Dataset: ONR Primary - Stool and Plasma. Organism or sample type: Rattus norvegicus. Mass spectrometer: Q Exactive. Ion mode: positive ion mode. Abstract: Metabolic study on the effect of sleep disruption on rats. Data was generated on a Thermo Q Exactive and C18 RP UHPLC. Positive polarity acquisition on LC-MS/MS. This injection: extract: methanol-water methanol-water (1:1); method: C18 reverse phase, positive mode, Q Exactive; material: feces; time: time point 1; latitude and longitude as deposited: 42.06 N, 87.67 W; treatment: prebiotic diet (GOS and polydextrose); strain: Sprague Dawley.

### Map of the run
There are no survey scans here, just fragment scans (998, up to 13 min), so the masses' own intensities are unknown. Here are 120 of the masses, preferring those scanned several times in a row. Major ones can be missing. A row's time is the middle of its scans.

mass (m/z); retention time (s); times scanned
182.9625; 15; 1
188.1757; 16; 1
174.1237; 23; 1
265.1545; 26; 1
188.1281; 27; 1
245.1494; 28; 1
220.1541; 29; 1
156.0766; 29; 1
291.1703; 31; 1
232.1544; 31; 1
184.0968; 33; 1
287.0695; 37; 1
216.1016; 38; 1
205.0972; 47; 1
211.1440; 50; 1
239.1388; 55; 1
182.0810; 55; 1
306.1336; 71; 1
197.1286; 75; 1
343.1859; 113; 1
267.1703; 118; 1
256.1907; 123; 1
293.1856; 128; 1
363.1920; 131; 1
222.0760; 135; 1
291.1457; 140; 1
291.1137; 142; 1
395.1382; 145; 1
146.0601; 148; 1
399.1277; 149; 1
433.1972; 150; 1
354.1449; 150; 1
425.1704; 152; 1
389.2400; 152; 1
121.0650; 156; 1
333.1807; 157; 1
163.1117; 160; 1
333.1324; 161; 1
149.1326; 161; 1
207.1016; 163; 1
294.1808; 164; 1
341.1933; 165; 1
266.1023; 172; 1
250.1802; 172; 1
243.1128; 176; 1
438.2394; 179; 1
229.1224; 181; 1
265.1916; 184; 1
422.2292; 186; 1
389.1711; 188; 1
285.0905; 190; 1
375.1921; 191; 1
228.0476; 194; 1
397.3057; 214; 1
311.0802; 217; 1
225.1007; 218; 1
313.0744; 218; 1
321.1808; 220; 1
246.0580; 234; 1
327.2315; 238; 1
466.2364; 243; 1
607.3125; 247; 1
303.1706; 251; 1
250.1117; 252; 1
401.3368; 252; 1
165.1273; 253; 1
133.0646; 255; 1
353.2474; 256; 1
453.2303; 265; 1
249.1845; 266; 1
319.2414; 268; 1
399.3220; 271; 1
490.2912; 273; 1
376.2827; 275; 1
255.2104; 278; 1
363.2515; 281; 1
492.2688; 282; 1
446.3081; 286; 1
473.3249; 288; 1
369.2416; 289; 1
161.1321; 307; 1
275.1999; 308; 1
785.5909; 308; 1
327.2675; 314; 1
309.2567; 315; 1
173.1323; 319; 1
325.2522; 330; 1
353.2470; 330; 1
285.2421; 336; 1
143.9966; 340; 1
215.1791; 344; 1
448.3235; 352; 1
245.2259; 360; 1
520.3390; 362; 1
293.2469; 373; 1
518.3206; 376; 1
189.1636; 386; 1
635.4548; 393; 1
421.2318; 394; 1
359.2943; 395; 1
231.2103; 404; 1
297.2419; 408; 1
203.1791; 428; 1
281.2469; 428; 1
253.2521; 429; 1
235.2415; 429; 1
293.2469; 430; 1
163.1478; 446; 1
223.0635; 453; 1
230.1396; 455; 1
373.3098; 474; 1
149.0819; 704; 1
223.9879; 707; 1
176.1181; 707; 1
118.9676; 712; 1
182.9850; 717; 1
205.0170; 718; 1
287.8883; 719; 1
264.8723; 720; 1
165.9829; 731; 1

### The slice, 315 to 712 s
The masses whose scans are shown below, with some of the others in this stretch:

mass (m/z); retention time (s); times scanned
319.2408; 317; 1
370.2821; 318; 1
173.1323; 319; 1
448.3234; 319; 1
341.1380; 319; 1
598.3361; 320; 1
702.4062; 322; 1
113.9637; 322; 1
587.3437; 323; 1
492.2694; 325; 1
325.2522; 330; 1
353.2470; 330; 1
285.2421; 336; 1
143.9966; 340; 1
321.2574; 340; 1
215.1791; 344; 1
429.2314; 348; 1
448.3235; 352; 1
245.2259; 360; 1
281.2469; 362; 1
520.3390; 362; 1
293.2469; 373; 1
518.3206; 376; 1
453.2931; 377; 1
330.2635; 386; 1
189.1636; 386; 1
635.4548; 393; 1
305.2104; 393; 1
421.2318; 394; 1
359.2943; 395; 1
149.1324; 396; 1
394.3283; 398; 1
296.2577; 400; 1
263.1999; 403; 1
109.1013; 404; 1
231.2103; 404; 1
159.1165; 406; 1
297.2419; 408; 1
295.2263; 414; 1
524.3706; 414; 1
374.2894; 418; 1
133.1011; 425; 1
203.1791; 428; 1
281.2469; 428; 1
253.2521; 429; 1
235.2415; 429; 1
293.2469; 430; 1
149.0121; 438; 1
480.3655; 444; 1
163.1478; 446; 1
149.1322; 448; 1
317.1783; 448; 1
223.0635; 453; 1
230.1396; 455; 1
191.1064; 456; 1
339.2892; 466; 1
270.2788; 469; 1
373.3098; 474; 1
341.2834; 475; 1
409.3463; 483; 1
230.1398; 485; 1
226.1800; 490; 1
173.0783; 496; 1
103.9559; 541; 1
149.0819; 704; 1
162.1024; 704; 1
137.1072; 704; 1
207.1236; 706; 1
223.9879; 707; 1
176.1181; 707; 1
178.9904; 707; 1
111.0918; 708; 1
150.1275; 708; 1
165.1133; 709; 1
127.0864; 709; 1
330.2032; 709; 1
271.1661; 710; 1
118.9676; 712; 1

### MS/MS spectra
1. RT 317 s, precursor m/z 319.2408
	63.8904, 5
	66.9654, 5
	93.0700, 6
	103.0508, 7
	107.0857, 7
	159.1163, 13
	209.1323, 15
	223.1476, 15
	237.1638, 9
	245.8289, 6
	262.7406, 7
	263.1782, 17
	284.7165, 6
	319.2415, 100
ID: Tentative composition C24H31+. A better scan would help confirm this. (p = 0.83).
Assigned peaks:
- m/z 93.0700 C7H9+
- m/z 107.0857 C8H11+
- m/z 159.1163 C12H15+
- m/z 209.1323 C16H17+
- m/z 223.1476 C17H19+ (C7H12 lost)
- m/z 237.1638 C18H21+ (C6H10 lost)
- m/z 319.2415 C24H31+ precursor

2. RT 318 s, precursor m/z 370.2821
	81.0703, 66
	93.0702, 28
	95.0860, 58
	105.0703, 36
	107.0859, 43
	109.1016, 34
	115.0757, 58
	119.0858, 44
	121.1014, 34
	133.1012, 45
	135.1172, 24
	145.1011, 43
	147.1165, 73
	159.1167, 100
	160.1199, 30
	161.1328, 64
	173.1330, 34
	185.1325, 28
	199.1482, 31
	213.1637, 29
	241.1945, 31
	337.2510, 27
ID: Tentative composition C25H37O2+. The selected precursor is its M+1 isotope peak. (p = 0.73)

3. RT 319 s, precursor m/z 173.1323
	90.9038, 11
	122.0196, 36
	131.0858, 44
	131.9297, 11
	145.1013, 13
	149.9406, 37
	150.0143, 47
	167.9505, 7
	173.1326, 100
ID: Tentative composition C13H17+.

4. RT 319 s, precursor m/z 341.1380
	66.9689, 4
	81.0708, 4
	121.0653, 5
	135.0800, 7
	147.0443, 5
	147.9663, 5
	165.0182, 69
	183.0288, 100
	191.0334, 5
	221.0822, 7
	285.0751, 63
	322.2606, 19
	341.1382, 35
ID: [M+H]+ of C20H20O5; probably 6-Prenylnaringenin, CC(C)=CCc1c(O)cc2c(c1O)C(=O)CC(c1ccc(O)cc1)O2 or a near isomer. (p = 0.88). Class: Flavonoids.
Assigned peaks:
- m/z 81.0708 C6H9+
- m/z 121.0653 C8H9O+
- m/z 135.0800 C9H11O+
- m/z 147.0443 C9H7O2+
- m/z 165.0182 C8H5O4+
- m/z 183.0288 C8H7O5+
- m/z 191.0334 C10H7O4+
- m/z 285.0751 C16H13O5+ (C4H8 lost)
- m/z 341.1382 C20H21O5+ precursor

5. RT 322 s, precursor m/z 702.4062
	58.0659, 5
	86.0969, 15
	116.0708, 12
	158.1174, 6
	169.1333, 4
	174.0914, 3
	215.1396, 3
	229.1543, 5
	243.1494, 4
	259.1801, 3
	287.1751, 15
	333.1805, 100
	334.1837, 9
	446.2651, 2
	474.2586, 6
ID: Likely formula C36H55N5O9 ([M+H]+, ion C36H56N5O9+). A better scan would help confirm this. (p = 0.71).
Assigned peaks:
- m/z 58.0659 C3H8N+
- m/z 86.0969 C5H12N+
- m/z 116.0708 C5H10NO2+
- m/z 158.1174 C8H16NO2+
- m/z 169.1333 C9H17N2O+
- m/z 229.1543 C11H21N2O3+
- m/z 243.1494 C15H19N2O+
- m/z 287.1751 C17H23N2O2+
- m/z 333.1805 C18H25N2O4+
- m/z 474.2586 C25H36N3O6+

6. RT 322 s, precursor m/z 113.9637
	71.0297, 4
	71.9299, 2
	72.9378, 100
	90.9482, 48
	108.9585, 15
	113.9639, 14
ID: Reads as iron adduct ion (FeC2H4NO+). (p = 0.97)

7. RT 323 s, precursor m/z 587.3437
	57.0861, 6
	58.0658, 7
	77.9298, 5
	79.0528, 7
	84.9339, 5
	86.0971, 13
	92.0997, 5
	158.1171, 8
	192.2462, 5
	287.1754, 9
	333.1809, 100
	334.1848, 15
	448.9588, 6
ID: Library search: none. No confident formula. Small ions: 86.0971 C5H12N+, 58.0658 C3H8N+.

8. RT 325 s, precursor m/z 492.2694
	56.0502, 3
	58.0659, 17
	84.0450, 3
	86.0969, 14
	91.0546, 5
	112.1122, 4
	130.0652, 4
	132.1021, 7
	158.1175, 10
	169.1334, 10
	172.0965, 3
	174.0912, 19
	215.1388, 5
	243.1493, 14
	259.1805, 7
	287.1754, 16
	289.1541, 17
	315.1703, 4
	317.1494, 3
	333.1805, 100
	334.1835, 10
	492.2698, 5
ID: Tentative composition C25H38N3O7+. (p = 0.52).
Assigned peaks:
- m/z 58.0659 C3H8N+
- m/z 86.0969 C5H12N+
- m/z 91.0546 C7H7+
- m/z 112.1122 C7H14N+
- m/z 132.1021 C6H14NO2+
- m/z 158.1175 C8H16NO2+
- m/z 169.1334 C9H17N2O+
- m/z 174.0912 C11H12NO+
- m/z 215.1388 C10H19N2O3+
- m/z 243.1493 C15H19N2O+
- m/z 259.1805 C16H23N2O+
- m/z 287.1754 C17H23N2O2+
- m/z 289.1541 C16H21N2O3+
- m/z 315.1703 C18H23N2O3+
- m/z 333.1805 C18H25N2O4+
- m/z 492.2698 C25H38N3O7+ precursor

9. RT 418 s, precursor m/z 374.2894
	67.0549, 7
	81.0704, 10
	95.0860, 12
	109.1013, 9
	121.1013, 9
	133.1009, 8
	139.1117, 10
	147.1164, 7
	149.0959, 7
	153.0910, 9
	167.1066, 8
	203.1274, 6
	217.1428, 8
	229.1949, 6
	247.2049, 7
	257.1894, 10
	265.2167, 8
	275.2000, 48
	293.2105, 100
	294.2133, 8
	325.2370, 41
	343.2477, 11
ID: Likely formula C20H36O5 ([M+NH4]+, ion C20H40NO5+). (p = 0.96).
Assigned peaks:
- m/z 67.0549 C5H7+
- m/z 81.0704 C6H9+
- m/z 95.0860 C7H11+
- m/z 109.1013 C8H13+
- m/z 121.1013 C9H13+
- m/z 133.1009 C10H13+
- m/z 139.1117 C9H15O+
- m/z 147.1164 C11H15+
- m/z 149.0959 C10H13O+
- m/z 153.0910 C9H13O2+
- m/z 167.1066 C10H15O2+
- m/z 203.1274 C10H19O4+
- m/z 217.1428 C11H21O4+
- m/z 229.1949 C17H25+
- m/z 257.1894 C18H25O+
- m/z 265.2167 C17H29O2+
- m/z 275.2000 C18H27O2+
- m/z 293.2105 C18H29O3+
- m/z 325.2370 C19H33O4+
- m/z 343.2477 C19H35O5+ (CH5N lost)

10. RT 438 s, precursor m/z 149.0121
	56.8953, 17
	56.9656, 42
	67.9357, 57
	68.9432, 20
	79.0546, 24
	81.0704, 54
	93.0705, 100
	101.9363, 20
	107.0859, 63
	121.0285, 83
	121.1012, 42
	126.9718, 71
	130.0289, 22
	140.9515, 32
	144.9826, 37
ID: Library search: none. No confident formula.

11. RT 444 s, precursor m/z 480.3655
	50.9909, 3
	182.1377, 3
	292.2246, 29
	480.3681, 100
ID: Ion formula C26H51NNaO5+; adduct and structure open. (p = 0.91).
Assigned peaks:
- m/z 292.2246 C16H31NNaO2+
- m/z 480.3681 C26H51NNaO5+ precursor

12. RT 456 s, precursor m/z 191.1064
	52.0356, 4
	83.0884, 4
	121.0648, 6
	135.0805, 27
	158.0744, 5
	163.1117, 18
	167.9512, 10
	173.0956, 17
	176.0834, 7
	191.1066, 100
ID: Ion formula C12H15O2+; adduct and structure open. (p = 1.00).
Assigned peaks:
- m/z 121.0648 C8H9O+ (C4H6O lost)
- m/z 135.0805 C9H11O+ (C3H4O lost)
- m/z 163.1117 C11H15O+ (CO lost)
- m/z 173.0956 C12H13O+ (H2O lost)
- m/z 176.0834 C11H12O2+•
- m/z 191.1066 C12H15O2+ precursor

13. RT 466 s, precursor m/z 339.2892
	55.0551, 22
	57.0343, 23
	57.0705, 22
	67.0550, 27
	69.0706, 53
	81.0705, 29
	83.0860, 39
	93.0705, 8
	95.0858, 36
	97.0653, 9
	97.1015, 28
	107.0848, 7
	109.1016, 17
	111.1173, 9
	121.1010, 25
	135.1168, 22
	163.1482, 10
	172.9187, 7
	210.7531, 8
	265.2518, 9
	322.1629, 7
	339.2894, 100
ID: Likely formula C21H40O4 ([M+H-H2O]+, ion C21H39O3+). (p = 0.96). Class: Glycerolipids.
Assigned peaks:
- m/z 55.0551 C4H7+
- m/z 57.0343 C3H5O+
- m/z 57.0705 C4H9+
- m/z 67.0550 C5H7+
- m/z 69.0706 C5H9+
- m/z 81.0705 C6H9+
- m/z 83.0860 C6H11+
- m/z 93.0705 C7H9+
- m/z 95.0858 C7H11+
- m/z 97.0653 C6H9O+
- m/z 97.1015 C7H13+
- m/z 107.0848 C8H11+
- m/z 109.1016 C8H13+
- m/z 111.1173 C8H15+
- m/z 121.1010 C9H13+
- m/z 135.1168 C10H15+
- m/z 163.1482 C12H19+
- m/z 265.2518 C18H33O+ (C3H6O2 lost)
- m/z 339.2894 C21H39O3+ precursor

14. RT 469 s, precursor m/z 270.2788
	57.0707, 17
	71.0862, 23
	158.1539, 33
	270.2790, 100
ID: Likely formula C17H35NO ([M+H]+, ion C17H36NO+). (p = 0.97).
Assigned peaks:
- m/z 57.0707 C4H9+
- m/z 71.0862 C5H11+
- m/z 158.1539 C9H20NO+
- m/z 270.2790 C17H36NO+ precursor
Candidates for C17H35NO [M+H]+, with the chance of each:
- N,N-bis(2-ethylhexyl)formamide, CCCCC(CC)CN(C=O)CC(CC)CCCC 28%
- N,N-dioctylformamide, CCCCCCCCN(C=O)CCCCCCCC 6%
- N-octylnonanamide, CCCCCCCCNC(=O)CCCCCCCC 4%
- none of these 62%

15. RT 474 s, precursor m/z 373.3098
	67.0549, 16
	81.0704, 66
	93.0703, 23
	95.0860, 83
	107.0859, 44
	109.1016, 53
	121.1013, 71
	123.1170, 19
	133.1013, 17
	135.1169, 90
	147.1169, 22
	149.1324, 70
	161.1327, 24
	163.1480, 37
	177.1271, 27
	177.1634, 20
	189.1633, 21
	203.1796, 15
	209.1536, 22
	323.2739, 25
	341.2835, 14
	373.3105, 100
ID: Level 3: related to the [M+H-H2O]+ ion of Lithocholic acid, CC(CCC(=O)O)C1CCC2C3CCC4CC(O)CCC4(C)C3CCC12C, with +CH2 (+14.0157 Da). Ion formula C25H41O2+. Most simply one more CH2 (methylated form or homolog), position undetermined.
Assigned peaks:
- m/z 67.0549 C5H7+
- m/z 81.0704 C6H9+
- m/z 93.0703 C7H9+
- m/z 95.0860 C7H11+
- m/z 107.0859 C8H11+
- m/z 109.1016 C8H13+
- m/z 121.1013 C9H13+
- m/z 123.1170 C9H15+
- m/z 133.1013 C10H13+
- m/z 135.1169 C10H15+
- m/z 147.1169 C11H15+
- m/z 149.1324 C11H17+
- m/z 161.1327 C12H17+
- m/z 163.1480 C12H19+
- m/z 177.1271 C12H17O+
- m/z 177.1634 C13H21+
- m/z 189.1633 C14H21+
- m/z 203.1796 C15H23+
- m/z 209.1536 C13H21O2+
- m/z 323.2739 C24H35+
- m/z 373.3105 C25H41O2+ precursor

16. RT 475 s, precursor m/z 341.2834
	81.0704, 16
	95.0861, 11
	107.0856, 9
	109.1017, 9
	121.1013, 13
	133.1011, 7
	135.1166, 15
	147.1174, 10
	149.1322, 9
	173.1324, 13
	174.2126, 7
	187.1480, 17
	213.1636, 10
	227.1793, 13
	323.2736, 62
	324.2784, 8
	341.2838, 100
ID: Ion formula C24H37O+; adduct and structure open. (p = 1.00). Class: Steroids and steroid derivatives.
Assigned peaks:
- m/z 81.0704 C6H9+
- m/z 95.0861 C7H11+
- m/z 107.0856 C8H11+
- m/z 109.1017 C8H13+
- m/z 121.1013 C9H13+
- m/z 133.1011 C10H13+
- m/z 135.1166 C10H15+
- m/z 147.1174 C11H15+
- m/z 149.1322 C11H17+
- m/z 173.1324 C13H17+
- m/z 187.1480 C14H19+
- m/z 213.1636 C16H21+
- m/z 227.1793 C17H23+
- m/z 323.2736 C24H35+ (H2O lost)
- m/z 341.2838 C24H37O+ precursor

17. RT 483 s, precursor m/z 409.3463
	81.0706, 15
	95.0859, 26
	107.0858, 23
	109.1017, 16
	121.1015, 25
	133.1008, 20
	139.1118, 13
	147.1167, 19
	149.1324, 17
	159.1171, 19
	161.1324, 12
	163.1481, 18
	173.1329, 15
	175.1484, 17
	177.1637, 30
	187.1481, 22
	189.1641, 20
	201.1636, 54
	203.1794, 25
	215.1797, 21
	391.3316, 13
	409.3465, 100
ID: Ion formula C29H45O+; adduct and structure open. (p = 1.00).
Assigned peaks:
- m/z 81.0706 C6H9+
- m/z 95.0859 C7H11+
- m/z 107.0858 C8H11+
- m/z 109.1017 C8H13+
- m/z 121.1015 C9H13+
- m/z 133.1008 C10H13+
- m/z 139.1118 C9H15O+
- m/z 147.1167 C11H15+
- m/z 149.1324 C11H17+
- m/z 159.1171 C12H15+
- m/z 161.1324 C12H17+
- m/z 163.1481 C12H19+
- m/z 173.1329 C13H17+
- m/z 175.1484 C13H19+
- m/z 177.1637 C13H21+
- m/z 187.1481 C14H19+
- m/z 189.1641 C14H21+
- m/z 201.1636 C15H21+
- m/z 203.1794 C15H23+
- m/z 215.1797 C16H23+
- m/z 409.3465 C29H45O+ precursor

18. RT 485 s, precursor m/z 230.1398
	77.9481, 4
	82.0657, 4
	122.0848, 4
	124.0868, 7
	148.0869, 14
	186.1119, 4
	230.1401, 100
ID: Ion formula C12H16N5+; adduct and structure open. (p = 0.91).
Assigned peaks:
- m/z 82.0657 C5H8N+
- m/z 122.0848 C7H10N2+•
- m/z 124.0868 C6H10N3+
- m/z 148.0869 C8H10N3+ (C4H6N2 lost)
- m/z 230.1401 C12H16N5+ precursor

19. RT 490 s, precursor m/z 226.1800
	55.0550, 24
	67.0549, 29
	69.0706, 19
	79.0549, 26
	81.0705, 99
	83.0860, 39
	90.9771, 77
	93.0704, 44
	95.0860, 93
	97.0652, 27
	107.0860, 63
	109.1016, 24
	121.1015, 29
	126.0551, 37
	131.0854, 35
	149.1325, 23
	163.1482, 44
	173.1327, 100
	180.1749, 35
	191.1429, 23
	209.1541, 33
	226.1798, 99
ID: Ion formula C13H24NO2+; adduct and structure open. (p = 1.00).
Assigned peaks:
- m/z 55.0550 C4H7+
- m/z 67.0549 C5H7+
- m/z 69.0706 C5H9+
- m/z 79.0549 C6H7+
- m/z 81.0705 C6H9+
- m/z 83.0860 C6H11+
- m/z 93.0704 C7H9+
- m/z 95.0860 C7H11+
- m/z 97.0652 C6H9O+
- m/z 107.0860 C8H11+
- m/z 109.1016 C8H13+
- m/z 121.1015 C9H13+
- m/z 126.0551 C6H8NO2+
- m/z 131.0854 C10H11+
- m/z 149.1325 C11H17+ (C2H7NO2 lost)
- m/z 163.1482 C12H19+ (CH5NO2 lost)
- m/z 173.1327 C13H17+ (2 H2O + NH3 lost)
- m/z 180.1749 C12H22N+ (CH2O2 lost)
- m/z 191.1429 C13H19O+ (H2O + NH3 lost)
- m/z 209.1541 C13H21O2+ (NH3 lost)
- m/z 226.1798 C13H24NO2+ precursor

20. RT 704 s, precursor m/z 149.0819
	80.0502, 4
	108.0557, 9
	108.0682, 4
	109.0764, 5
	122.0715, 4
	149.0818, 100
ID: Ion formula C7H9N4+; adduct and structure open. (p = 1.00).
Assigned peaks:
- m/z 80.0502 C5H6N+ (C2H3N3 lost)
- m/z 108.0557 C5H6N3+ (C2H3N lost)
- m/z 108.0682 C6H8N2+•
- m/z 109.0764 C6H9N2+ (CN2 lost)
- m/z 122.0715 C6H8N3+ (HCN lost)
- m/z 149.0818 C7H9N4+ precursor

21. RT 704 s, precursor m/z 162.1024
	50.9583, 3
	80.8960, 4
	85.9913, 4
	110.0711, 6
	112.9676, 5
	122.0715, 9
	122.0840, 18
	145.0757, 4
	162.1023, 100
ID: Likely formula C9H11N3 ([M+H]+, ion C9H12N3+). (p = 0.93).
Assigned peaks:
- m/z 110.0711 C5H8N3+ (C4H4 lost)
- m/z 122.0715 C6H8N3+ (C3H4 lost)
- m/z 122.0840 C7H10N2+•
- m/z 145.0757 C9H9N2+ (NH3 lost)
- m/z 162.1023 C9H12N3+ precursor
Candidates for C9H11N3 [M+H]+, with the chance of each:
- N-but-3-ynyl-6-methylpyridazin-3-amine, C#CCCNc1ccc(C)nn1 9%
- 2-(4,5-diamino-2-methylphenyl)acetonitrile, Cc1cc(N)c(N)cc1CC#N 4%
- N-but-3-ynyl-2-methylpyrimidin-4-amine, C#CCCNc1ccnc(C)n1 3%
- none of these 84%

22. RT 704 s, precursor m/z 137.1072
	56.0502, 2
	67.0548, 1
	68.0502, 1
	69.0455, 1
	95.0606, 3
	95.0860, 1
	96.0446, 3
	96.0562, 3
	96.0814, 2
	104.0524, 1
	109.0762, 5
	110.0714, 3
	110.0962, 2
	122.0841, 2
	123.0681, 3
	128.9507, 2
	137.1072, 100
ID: Ion formula C8H13N2+; adduct and structure open. (p = 0.98).
Assigned peaks:
- m/z 56.0502 C3H6N+ (C5H7N lost)
- m/z 67.0548 C5H7+ (C3H6N2 lost)
- m/z 68.0502 C4H6N+ (C4H7N lost)
- m/z 69.0455 C3H5N2+ (C5H8 lost)
- m/z 95.0606 C5H7N2+ (C3H6 lost)
- m/z 95.0860 C7H11+ (CH2N2 lost)
- m/z 96.0814 C6H10N+ (C2H3N lost)
- m/z 109.0762 C6H9N2+ (C2H4 lost)
- m/z 110.0962 C7H12N+ (HCN lost)
- m/z 122.0841 C7H10N2+•
- m/z 137.1072 C8H13N2+ precursor

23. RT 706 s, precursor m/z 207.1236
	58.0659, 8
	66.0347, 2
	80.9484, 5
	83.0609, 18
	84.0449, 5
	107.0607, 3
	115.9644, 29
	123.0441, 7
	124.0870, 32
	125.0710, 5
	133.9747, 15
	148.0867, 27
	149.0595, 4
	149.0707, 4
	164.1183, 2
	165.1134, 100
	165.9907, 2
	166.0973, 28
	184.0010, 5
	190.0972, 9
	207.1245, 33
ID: Ion formula C10H15N4O+; adduct and structure open. (p = 0.95).
Assigned peaks:
- m/z 58.0659 C3H8N+
- m/z 83.0609 C4H7N2+
- m/z 84.0449 C4H6NO+
- m/z 124.0870 C6H10N3+ (C4H5NO lost)
- m/z 125.0710 C6H9N2O+ (C4H6N2 lost)
- m/z 148.0867 C8H10N3+ (C2H5NO lost)
- m/z 149.0707 C8H9N2O+ (C2H6N2 lost)
- m/z 165.1134 C8H13N4+ (C2H2O lost)
- m/z 166.0973 C8H12N3O+ (C2H3N lost)
- m/z 190.0972 C10H12N3O+ (NH3 lost)
- m/z 207.1245 C10H15N4O+ precursor

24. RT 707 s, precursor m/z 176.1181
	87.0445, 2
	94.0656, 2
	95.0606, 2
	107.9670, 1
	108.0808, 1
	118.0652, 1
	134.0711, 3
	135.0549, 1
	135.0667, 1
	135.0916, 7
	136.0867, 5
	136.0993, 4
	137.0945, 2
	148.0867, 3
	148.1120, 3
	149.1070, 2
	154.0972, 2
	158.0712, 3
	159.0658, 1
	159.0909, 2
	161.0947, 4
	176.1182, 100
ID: Ion formula C10H14N3+; adduct and structure open. (p = 0.99).
Assigned peaks:
- m/z 94.0656 C6H8N+ (C4H6N2 lost)
- m/z 95.0606 C5H7N2+ (C5H7N lost)
- m/z 108.0808 C7H10N+ (C3H4N2 lost)
- m/z 118.0652 C8H8N+ (C2H6N2 lost)
- m/z 134.0711 C7H8N3+ (C3H6 lost)
- m/z 135.0916 C8H11N2+ (C2H3N lost)
- m/z 136.0867 C7H10N3+ (C3H4 lost)
- m/z 136.0993 C8H12N2+•
- m/z 137.0945 C7H11N3+•
- m/z 148.0867 C8H10N3+ (C2H4 lost)
- m/z 149.1070 C9H13N2+ (HCN lost)
- m/z 159.0909 C10H11N2+ (NH3 lost)
- m/z 161.0947 C9H11N3+•
- m/z 176.1182 C10H14N3+ precursor

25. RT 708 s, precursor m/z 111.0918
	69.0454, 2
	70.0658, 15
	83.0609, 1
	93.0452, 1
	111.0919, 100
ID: Ion formula C6H11N2+; adduct and structure open. (p = 1.00).
Assigned peaks:
- m/z 69.0454 C3H5N2+ (C3H6 lost)
- m/z 70.0658 C4H8N+ (C2H3N lost)
- m/z 83.0609 C4H7N2+ (C2H4 lost)
- m/z 111.0919 C6H11N2+ precursor

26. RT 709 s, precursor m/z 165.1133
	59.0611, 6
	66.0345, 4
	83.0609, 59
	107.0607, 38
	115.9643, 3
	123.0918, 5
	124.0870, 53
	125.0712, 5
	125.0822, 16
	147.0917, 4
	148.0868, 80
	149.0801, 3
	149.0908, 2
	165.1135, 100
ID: Ion formula C8H13N4+; adduct and structure open. (p = 1.00).
Assigned peaks:
- m/z 59.0611 C2H7N2+
- m/z 66.0345 C4H4N+ (C4H9N3 lost)
- m/z 83.0609 C4H7N2+ (C4H6N2 lost)
- m/z 107.0607 C6H7N2+ (C2H6N2 lost)
- m/z 123.0918 C7H11N2+ (CH2N2 lost)
- m/z 124.0870 C6H10N3+ (C2H3N lost)
- m/z 125.0822 C5H9N4+ (C3H4 lost)
- m/z 148.0868 C8H10N3+ (NH3 lost)
- m/z 165.1135 C8H13N4+ precursor

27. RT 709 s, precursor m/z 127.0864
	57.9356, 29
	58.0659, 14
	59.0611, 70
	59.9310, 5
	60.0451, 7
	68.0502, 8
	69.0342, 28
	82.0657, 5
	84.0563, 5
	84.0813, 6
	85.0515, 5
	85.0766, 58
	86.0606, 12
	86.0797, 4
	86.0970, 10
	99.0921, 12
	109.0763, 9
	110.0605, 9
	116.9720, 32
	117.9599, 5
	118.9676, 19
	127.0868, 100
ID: Likely formula C6H10N2O ([M+H]+, ion C6H11N2O+). (p = 0.90).
Assigned peaks:
- m/z 58.0659 C3H8N+ (C3H3NO lost)
- m/z 59.0611 C2H7N2+ (C4H4O lost)
- m/z 60.0451 C2H6NO+ (C4H5N lost)
- m/z 68.0502 C4H6N+ (C2H5NO lost)
- m/z 69.0342 C4H5O+ (C2H6N2 lost)
- m/z 82.0657 C5H8N+ (CH3NO lost)
- m/z 84.0813 C5H10N+ (HNCO lost)
- m/z 85.0766 C4H9N2+ (C2H2O lost)
- m/z 86.0606 C4H8NO+ (C2H3N lost)
- m/z 99.0921 C5H11N2+ (CO lost)
- m/z 109.0763 C6H9N2+ (H2O lost)
- m/z 110.0605 C6H8NO+ (NH3 lost)
- m/z 127.0868 C6H11N2O+ precursor
Candidates for C6H10N2O [M+H]+, with the chance of each:
- 2,4-dimethyl-4,5-dihydro-1H-pyrimidin-6-one, CC1=NC(C)CC(=O)N1 45%
- 2-methyl-1,4,5,6-tetrahydro-1,3-diazepin-7-one, CC1=NCCCC(=O)N1 6%
- none of these 49%

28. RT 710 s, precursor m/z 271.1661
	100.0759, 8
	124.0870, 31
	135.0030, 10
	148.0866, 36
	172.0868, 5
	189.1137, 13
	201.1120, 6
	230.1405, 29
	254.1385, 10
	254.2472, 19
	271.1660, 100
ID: Ion formula C14H19N6+; adduct and structure open. This ion alone may not settle the call. (p = 0.96).
Assigned peaks:
- m/z 124.0870 C6H10N3+
- m/z 148.0866 C8H10N3+
- m/z 172.0868 C10H10N3+ (C4H9N3 lost)
- m/z 189.1137 C10H13N4+ (C4H6N2 lost)
- m/z 230.1405 C12H16N5+ (C2H3N lost)
- m/z 271.1660 C14H19N6+ precursor

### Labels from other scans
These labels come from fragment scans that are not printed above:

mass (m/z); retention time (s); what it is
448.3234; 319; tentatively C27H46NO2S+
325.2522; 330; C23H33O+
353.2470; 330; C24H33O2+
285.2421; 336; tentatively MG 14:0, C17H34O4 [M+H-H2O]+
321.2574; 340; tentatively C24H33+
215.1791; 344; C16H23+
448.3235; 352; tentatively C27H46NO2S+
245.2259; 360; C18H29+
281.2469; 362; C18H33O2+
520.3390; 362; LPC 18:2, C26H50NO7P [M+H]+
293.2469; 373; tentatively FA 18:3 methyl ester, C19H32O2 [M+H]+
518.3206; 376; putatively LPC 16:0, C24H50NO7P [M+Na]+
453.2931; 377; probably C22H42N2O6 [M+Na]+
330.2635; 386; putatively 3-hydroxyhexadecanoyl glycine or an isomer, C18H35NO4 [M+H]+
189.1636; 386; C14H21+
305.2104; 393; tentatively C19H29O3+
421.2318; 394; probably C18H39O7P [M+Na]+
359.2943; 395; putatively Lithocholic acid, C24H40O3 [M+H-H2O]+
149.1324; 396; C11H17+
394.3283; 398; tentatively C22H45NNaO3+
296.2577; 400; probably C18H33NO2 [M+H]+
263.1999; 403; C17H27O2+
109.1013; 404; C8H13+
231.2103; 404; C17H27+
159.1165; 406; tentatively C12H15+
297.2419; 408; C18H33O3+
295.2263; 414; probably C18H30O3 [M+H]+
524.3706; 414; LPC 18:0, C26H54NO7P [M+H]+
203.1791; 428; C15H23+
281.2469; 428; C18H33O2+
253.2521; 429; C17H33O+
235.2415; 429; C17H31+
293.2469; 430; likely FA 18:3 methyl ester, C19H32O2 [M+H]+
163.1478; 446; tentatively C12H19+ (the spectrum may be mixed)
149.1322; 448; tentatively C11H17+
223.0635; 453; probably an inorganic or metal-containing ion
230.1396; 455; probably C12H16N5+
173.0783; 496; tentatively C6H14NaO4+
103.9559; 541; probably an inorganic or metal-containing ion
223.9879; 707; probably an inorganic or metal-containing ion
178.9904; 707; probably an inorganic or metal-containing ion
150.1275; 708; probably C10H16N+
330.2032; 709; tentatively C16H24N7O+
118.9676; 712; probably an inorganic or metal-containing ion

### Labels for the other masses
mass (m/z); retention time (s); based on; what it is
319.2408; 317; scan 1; tentatively C24H31+
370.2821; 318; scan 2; perhaps an isotope peak of C25H37O2+
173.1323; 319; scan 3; tentatively C13H17+
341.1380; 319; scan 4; likely 6-Prenylnaringenin or an isomer, C20H20O5 [M+H]+
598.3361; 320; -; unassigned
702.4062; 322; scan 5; probably C36H55N5O9 [M+H]+
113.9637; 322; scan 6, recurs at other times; probably an iron adduct ion (perhaps background, or a peak's tail)
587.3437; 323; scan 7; unassigned
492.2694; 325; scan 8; tentatively C25H38N3O7+
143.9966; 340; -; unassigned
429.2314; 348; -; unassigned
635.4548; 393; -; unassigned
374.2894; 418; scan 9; probably C20H36O5 [M+NH4]+
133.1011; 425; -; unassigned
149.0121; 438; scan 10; unassigned
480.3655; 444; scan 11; C26H51NNaO5+
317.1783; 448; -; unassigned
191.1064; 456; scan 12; C12H15O2+
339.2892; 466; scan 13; probably C21H40O4 [M+H-H2O]+
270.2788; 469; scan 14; probably C17H35NO [M+H]+
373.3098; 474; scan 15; C25H41O2+
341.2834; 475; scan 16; C24H37O+
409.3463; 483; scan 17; C29H45O+
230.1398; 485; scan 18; C12H16N5+
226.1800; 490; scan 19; C13H24NO2+
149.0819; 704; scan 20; C7H9N4+
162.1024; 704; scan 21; probably C9H11N3 [M+H]+
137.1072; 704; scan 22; C8H13N2+
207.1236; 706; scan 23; C10H15N4O+
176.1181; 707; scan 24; C10H14N3+
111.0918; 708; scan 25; C6H11N2+
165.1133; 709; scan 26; C8H13N4+
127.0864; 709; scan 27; probably C6H10N2O [M+H]+
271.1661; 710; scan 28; probably C14H19N6+